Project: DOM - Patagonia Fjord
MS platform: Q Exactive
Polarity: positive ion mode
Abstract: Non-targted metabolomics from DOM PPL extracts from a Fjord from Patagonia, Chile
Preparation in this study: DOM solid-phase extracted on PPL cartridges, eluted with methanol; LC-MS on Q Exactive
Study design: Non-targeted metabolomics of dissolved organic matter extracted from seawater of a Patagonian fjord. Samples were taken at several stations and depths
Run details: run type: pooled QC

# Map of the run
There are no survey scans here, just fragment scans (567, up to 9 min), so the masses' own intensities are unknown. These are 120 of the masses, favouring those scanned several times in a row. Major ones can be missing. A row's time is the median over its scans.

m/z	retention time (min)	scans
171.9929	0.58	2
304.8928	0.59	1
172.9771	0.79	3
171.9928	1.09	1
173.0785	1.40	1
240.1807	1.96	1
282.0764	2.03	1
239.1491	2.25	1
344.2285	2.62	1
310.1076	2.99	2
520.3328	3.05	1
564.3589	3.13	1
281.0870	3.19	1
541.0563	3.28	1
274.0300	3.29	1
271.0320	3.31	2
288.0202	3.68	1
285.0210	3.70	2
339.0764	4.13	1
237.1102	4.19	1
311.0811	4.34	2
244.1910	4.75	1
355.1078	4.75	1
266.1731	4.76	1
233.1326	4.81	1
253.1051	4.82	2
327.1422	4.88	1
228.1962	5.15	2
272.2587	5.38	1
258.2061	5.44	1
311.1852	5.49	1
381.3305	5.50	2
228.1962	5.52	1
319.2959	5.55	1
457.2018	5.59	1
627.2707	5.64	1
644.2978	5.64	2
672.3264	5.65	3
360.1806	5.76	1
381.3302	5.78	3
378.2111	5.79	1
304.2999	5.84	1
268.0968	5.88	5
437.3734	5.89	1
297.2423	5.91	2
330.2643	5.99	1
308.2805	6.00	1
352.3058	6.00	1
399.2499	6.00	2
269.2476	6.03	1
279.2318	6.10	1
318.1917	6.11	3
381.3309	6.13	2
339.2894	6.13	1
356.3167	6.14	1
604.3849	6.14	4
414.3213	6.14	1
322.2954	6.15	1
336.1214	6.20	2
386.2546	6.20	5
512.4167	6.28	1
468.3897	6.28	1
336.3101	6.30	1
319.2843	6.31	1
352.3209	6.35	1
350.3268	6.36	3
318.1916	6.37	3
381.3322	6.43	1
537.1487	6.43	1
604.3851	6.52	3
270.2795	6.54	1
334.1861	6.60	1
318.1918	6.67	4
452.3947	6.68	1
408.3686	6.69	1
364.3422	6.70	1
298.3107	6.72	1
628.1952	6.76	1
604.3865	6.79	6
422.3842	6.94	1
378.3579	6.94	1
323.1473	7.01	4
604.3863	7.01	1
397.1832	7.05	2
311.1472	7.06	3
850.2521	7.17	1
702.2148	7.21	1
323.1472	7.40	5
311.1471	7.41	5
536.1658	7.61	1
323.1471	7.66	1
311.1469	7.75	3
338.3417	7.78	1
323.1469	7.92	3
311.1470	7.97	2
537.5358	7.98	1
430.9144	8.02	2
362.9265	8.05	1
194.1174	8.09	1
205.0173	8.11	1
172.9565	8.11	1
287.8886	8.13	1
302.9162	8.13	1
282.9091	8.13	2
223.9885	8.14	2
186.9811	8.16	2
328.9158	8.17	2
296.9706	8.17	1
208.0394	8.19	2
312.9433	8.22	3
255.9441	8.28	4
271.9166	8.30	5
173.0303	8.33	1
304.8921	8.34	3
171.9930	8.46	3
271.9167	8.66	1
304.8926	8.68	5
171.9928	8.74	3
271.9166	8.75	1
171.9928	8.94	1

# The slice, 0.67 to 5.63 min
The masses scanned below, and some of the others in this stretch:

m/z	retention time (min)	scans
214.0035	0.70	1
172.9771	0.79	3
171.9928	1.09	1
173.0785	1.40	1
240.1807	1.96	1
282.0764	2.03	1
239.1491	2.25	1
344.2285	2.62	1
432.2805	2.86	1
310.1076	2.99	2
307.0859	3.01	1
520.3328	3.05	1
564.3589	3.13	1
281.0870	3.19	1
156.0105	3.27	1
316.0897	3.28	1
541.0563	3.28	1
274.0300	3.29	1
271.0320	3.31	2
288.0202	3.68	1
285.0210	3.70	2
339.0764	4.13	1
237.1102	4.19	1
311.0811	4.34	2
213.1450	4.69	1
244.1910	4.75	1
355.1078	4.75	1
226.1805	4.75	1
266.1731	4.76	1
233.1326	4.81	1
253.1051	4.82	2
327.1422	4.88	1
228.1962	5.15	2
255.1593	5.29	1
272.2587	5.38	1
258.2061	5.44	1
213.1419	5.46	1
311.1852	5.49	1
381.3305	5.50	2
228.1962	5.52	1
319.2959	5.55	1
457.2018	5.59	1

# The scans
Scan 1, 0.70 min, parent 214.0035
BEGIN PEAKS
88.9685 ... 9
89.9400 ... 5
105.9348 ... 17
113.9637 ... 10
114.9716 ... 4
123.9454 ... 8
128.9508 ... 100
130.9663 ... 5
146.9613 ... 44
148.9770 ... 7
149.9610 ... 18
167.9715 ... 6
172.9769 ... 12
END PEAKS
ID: Likely inorganic or metal-containing ion. Confidence 0.80.

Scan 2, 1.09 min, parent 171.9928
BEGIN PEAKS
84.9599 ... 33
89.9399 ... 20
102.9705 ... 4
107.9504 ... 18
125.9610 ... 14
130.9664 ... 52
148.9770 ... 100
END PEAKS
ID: Likely inorganic or metal-containing ion. Confidence 0.80.

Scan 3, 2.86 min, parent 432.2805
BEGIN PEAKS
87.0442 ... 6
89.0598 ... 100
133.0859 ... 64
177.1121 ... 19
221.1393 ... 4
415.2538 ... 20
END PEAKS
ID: Likely Nonaethylene glycol, OCCOCCOCCOCCOCCOCCOCCOCCOCCO (C18H38O10, [M+NH4]+). Confidence 0.88. Class: Organooxygen compounds.
Peaks:
- 87.0442 C4H7O2+
- 89.0598 C4H9O2+ (*CCOCCO)
- 133.0859 C6H13O3+ (*CCOCCOCCO)
- 177.1121 C8H17O4+ (*CCOCCOCCOCCO)
- 221.1393 C10H21O5+ (*CCOCCOCCOCCOCCO)
- 415.2538 C18H39O10+
Structure candidates for C18H38O10 [M+NH4]+, most likely first:
- Nonaethylene glycol, OCCOCCOCCOCCOCCOCCOCCOCCOCCO: 0.88
- none of these: 0.12

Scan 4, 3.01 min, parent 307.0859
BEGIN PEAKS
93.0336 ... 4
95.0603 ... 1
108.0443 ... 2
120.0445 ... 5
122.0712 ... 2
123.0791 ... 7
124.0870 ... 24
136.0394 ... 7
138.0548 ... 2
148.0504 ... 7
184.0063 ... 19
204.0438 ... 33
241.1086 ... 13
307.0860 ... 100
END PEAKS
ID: Likely Cc1cc(C)nc(NS(=O)(=O)c2ccc(NC=O)cc2)n1 (C13H14N4O3S, [M+H]+). Confidence 0.73. Class: Benzene and substituted derivatives.
Peaks:
- 93.0336 C6H5O+
- 95.0603 C5H7N2+
- 108.0443 C6H6NO+
- 120.0445 C7H6NO+ (*c1ccc(NC=O)cc1)
- 122.0712 C6H8N3+ (*Nc1nc(C)cc(C)n1)
- 123.0791 C6H9N3+•
- 124.0870 C6H10N3+ (*Nc1nc(C)cc(C)n1)
- 136.0394 C7H6NO2+
- 138.0548 C7H8NO2+
- 148.0504 C7H6N3O+
- 184.0063 C7H6NO3S+ (*S(=O)(=O)c1ccc(NC=O)cc1)
- 204.0438 C6H10N3O3S+
- 241.1086 C13H13N4O+
- 307.0860 C13H15N4O3S+ (precursor)
Structure candidates for C13H14N4O3S [M+H]+, most likely first:
- Cc1cc(C)nc(NS(=O)(=O)c2ccc(NC=O)cc2)n1: 0.73
- none of these: 0.27

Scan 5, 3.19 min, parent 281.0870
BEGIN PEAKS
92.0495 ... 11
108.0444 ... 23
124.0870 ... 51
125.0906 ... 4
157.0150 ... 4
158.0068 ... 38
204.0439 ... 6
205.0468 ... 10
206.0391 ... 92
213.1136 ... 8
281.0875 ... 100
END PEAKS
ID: Unassigned.

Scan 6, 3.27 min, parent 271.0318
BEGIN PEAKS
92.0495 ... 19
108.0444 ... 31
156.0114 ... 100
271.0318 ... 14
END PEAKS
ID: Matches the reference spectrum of sulfamethizole. Formula C9H10N4O2S2, ion [M+H]+, structure n1nc(C)sc1NS(=O)(=O)c1ccc(N)cc1. Belongs to Benzenoids > Benzene and substituted derivatives.
Peaks:
- 92.0495 C6H6N+ (*c1ccc(N)cc1)
- 108.0444 C6H6NO+
- 156.0114 C6H6NO2S+ (*S(=O)(=O)c1ccc(N)cc1)
- 271.0318 C9H11N4O2S2+ (precursor)

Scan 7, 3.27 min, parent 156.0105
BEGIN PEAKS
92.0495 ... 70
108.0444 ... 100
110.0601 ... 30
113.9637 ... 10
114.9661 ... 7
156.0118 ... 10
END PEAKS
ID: Likely Sulfanilic acid, Nc1ccc(S(=O)(=O)O)cc1 (C6H7NO3S, [M+H-H2O]+). Confidence 0.84.
Peaks:
- 92.0495 C6H6N+ (*c1ccc(N)cc1)
- 108.0444 C6H6NO+
- 113.9637 C3NO2S+
- 156.0118 C6H6NO2S+ (precursor)
Structure candidates for C6H7NO3S [M+H-H2O]+, most likely first:
- Sulfanilic acid, Nc1ccc(S(=O)(=O)O)cc1: 0.84
- none of these: 0.16

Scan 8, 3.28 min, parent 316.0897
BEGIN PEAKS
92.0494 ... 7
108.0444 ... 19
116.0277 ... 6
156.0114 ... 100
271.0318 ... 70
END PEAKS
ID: Mass differences fit C2H7N to 271.0318.

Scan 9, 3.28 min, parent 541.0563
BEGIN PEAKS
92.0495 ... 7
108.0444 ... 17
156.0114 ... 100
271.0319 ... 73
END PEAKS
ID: Elutes with scan 6, and the two masses fit one molecule, C9H10N4O2S2, as [M+H]+ there and [2M+H]+ here. Without that clue: The ion at 271.0319 would be the monomer if this is a proton-bound dimer.

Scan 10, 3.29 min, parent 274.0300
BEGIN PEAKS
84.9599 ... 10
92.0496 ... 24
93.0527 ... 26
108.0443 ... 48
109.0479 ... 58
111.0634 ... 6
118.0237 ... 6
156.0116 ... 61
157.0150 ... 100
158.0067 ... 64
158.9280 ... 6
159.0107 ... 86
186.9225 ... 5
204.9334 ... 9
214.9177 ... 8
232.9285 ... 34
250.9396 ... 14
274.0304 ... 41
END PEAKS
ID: No annotation.

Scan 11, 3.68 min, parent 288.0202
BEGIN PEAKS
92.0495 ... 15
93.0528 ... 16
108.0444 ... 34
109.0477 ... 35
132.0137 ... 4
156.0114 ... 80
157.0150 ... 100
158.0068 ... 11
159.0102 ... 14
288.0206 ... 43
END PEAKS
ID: Likely Cc1onc(NS(=O)(=O)c2ccc(N)cc2)c1Cl (C10H10ClN3O3S, [M+H]+). Confidence 0.73.
Peaks:
- 92.0495 C6H6N+ (*c1ccc(N)cc1)
- 108.0444 C6H6NO+
- 156.0114 C6H6NO2S+ (*S(=O)(=O)c1ccc(N)cc1)
- 159.0102 C6H7O3S+
- 288.0206 C10H11ClN3O3S+ (precursor)
Structure candidates for C10H10ClN3O3S [M+H]+, most likely first:
- Cc1onc(NS(=O)(=O)c2ccc(N)cc2)c1Cl: 0.73
- none of these: 0.27

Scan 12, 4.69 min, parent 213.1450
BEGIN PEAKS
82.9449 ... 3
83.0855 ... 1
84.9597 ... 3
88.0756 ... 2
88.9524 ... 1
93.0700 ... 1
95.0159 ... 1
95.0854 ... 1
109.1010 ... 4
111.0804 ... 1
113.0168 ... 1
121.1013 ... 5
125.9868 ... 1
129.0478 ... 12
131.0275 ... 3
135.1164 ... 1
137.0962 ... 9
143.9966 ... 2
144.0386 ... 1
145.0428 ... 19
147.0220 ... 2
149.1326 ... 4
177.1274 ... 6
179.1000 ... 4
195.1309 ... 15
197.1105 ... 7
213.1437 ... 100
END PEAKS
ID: Unknown.

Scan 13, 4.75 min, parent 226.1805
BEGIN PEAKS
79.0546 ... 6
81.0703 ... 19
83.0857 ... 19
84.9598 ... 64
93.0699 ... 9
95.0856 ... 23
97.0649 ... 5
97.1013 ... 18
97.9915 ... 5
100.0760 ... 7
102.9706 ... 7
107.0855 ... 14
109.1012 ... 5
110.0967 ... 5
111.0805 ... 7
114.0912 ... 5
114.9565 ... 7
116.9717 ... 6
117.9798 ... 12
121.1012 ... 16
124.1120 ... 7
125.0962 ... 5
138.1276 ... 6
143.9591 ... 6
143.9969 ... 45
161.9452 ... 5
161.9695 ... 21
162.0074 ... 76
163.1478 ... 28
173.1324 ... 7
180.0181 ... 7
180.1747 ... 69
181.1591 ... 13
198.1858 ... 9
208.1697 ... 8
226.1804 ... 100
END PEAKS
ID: Tentative composition C13H24NO2+. Confidence 0.80.
Peaks:
- 79.0546 C6H7+
- 81.0703 C6H9+
- 83.0857 C6H11+
- 93.0699 C7H9+
- 95.0856 C7H11+
- 97.0649 C6H9O+
- 97.1013 C7H13+
- 100.0760 C5H10NO+
- 107.0855 C8H11+
- 109.1012 C8H13+
- 110.0967 C7H12N+
- 111.0805 C7H11O+
- 114.0912 C6H12NO+
- 121.1012 C9H13+
- 124.1120 C8H14N+
- 125.0962 C8H13O+
- 138.1276 C9H16N+
- 163.1478 C12H19+
- 173.1324 C13H17+
- 180.1747 C12H22N+
- 181.1591 C12H21O+
- 198.1858 C12H24NO+
- 208.1697 C13H22NO+
- 226.1804 C13H24NO2+ (precursor)

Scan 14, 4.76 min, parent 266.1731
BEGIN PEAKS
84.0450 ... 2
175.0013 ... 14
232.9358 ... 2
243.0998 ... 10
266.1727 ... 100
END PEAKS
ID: The ion is C13H25NNaO3+. Another ion of the same compound would help confirm this.

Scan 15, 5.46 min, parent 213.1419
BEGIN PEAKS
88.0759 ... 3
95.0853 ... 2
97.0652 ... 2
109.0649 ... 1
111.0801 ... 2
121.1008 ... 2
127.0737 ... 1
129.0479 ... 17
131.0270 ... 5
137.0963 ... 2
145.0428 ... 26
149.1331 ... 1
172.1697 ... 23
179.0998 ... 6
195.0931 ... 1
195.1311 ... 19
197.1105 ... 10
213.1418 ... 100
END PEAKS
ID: Mass differences fit H2O to 195.1311.

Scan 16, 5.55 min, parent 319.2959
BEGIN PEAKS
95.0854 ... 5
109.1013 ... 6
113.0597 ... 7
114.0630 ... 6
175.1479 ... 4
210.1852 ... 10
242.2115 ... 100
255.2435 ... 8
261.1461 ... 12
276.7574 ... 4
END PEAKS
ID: Tentative formulas, best first: C17H39N2O3+, score 0.21.

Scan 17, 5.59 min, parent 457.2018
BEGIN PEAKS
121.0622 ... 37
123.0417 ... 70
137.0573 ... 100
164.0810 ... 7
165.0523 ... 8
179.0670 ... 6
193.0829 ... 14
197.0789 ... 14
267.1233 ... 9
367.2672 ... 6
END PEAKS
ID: Tentative formulas, best first: C24H34NaO5S+, score 0.08.

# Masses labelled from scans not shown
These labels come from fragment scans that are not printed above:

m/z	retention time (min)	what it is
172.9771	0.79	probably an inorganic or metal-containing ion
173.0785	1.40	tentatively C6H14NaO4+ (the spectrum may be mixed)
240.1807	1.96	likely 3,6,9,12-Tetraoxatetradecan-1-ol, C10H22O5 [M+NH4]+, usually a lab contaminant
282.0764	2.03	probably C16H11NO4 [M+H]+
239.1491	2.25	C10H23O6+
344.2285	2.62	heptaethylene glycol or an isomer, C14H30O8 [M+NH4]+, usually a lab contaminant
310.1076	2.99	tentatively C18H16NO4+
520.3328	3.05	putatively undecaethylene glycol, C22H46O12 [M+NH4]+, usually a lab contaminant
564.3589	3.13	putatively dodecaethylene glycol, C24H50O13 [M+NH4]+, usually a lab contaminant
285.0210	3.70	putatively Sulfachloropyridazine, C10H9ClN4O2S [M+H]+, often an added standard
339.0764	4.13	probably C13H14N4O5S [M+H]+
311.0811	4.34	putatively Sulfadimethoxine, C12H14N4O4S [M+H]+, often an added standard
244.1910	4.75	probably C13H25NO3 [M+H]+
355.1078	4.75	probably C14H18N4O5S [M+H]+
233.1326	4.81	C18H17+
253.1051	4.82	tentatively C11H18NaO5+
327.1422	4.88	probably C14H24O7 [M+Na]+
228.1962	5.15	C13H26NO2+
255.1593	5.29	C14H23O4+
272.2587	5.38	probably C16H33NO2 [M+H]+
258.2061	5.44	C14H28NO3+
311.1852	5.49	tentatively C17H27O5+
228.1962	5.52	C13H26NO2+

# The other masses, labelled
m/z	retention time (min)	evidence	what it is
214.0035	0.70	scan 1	probably an inorganic or metal-containing ion
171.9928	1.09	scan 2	probably an inorganic or metal-containing ion
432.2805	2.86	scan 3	likely Nonaethylene glycol, C18H38O10 [M+NH4]+, usually a lab contaminant
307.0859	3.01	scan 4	likely Cc1cc(C)nc(NS(=O)(=O)c2ccc(NC=O)cc2)n1, C13H14N4O3S [M+H]+
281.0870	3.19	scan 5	unknown
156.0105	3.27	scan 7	likely Sulfanilic acid, C6H7NO3S [M+H-H2O]+, usually a lab contaminant
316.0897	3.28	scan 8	unknown
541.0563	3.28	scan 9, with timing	probably [2M+H]+ of the molecule that gives 271.0320 (putatively sulfamethizole), often an added standard
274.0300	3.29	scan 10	unknown
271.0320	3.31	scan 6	putatively sulfamethizole, C9H10N4O2S2 [M+H]+, often an added standard
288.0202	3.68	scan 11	likely Cc1onc(NS(=O)(=O)c2ccc(N)cc2)c1Cl, C10H10ClN3O3S [M+H]+, often an added standard
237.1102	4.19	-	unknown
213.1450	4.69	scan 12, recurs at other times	unknown (perhaps background, or a peak's tail)
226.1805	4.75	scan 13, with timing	probably [M+H-H2O]+ of the molecule that gives 244.1910 (C13H25NO3)
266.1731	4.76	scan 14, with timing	probably [M+Na]+ of the molecule that gives 244.1910 (C13H25NO3)
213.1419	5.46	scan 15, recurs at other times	unknown (perhaps background, or a peak's tail)
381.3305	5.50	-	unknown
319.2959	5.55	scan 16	unknown
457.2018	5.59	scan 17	unknown

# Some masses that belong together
- At 3.31 min, 2 masses probably come from one molecule, putatively sulfamethizole (C9H10N4O2S2), often an added standard: 271.0320 [M+H]+ and 541.0563 [2M+H]+.
- At 4.75 min, 3 masses probably come from one molecule, C13H25NO3: 244.1910 [M+H]+, 266.1731 [M+Na]+ and 226.1805 [M+H-H2O]+.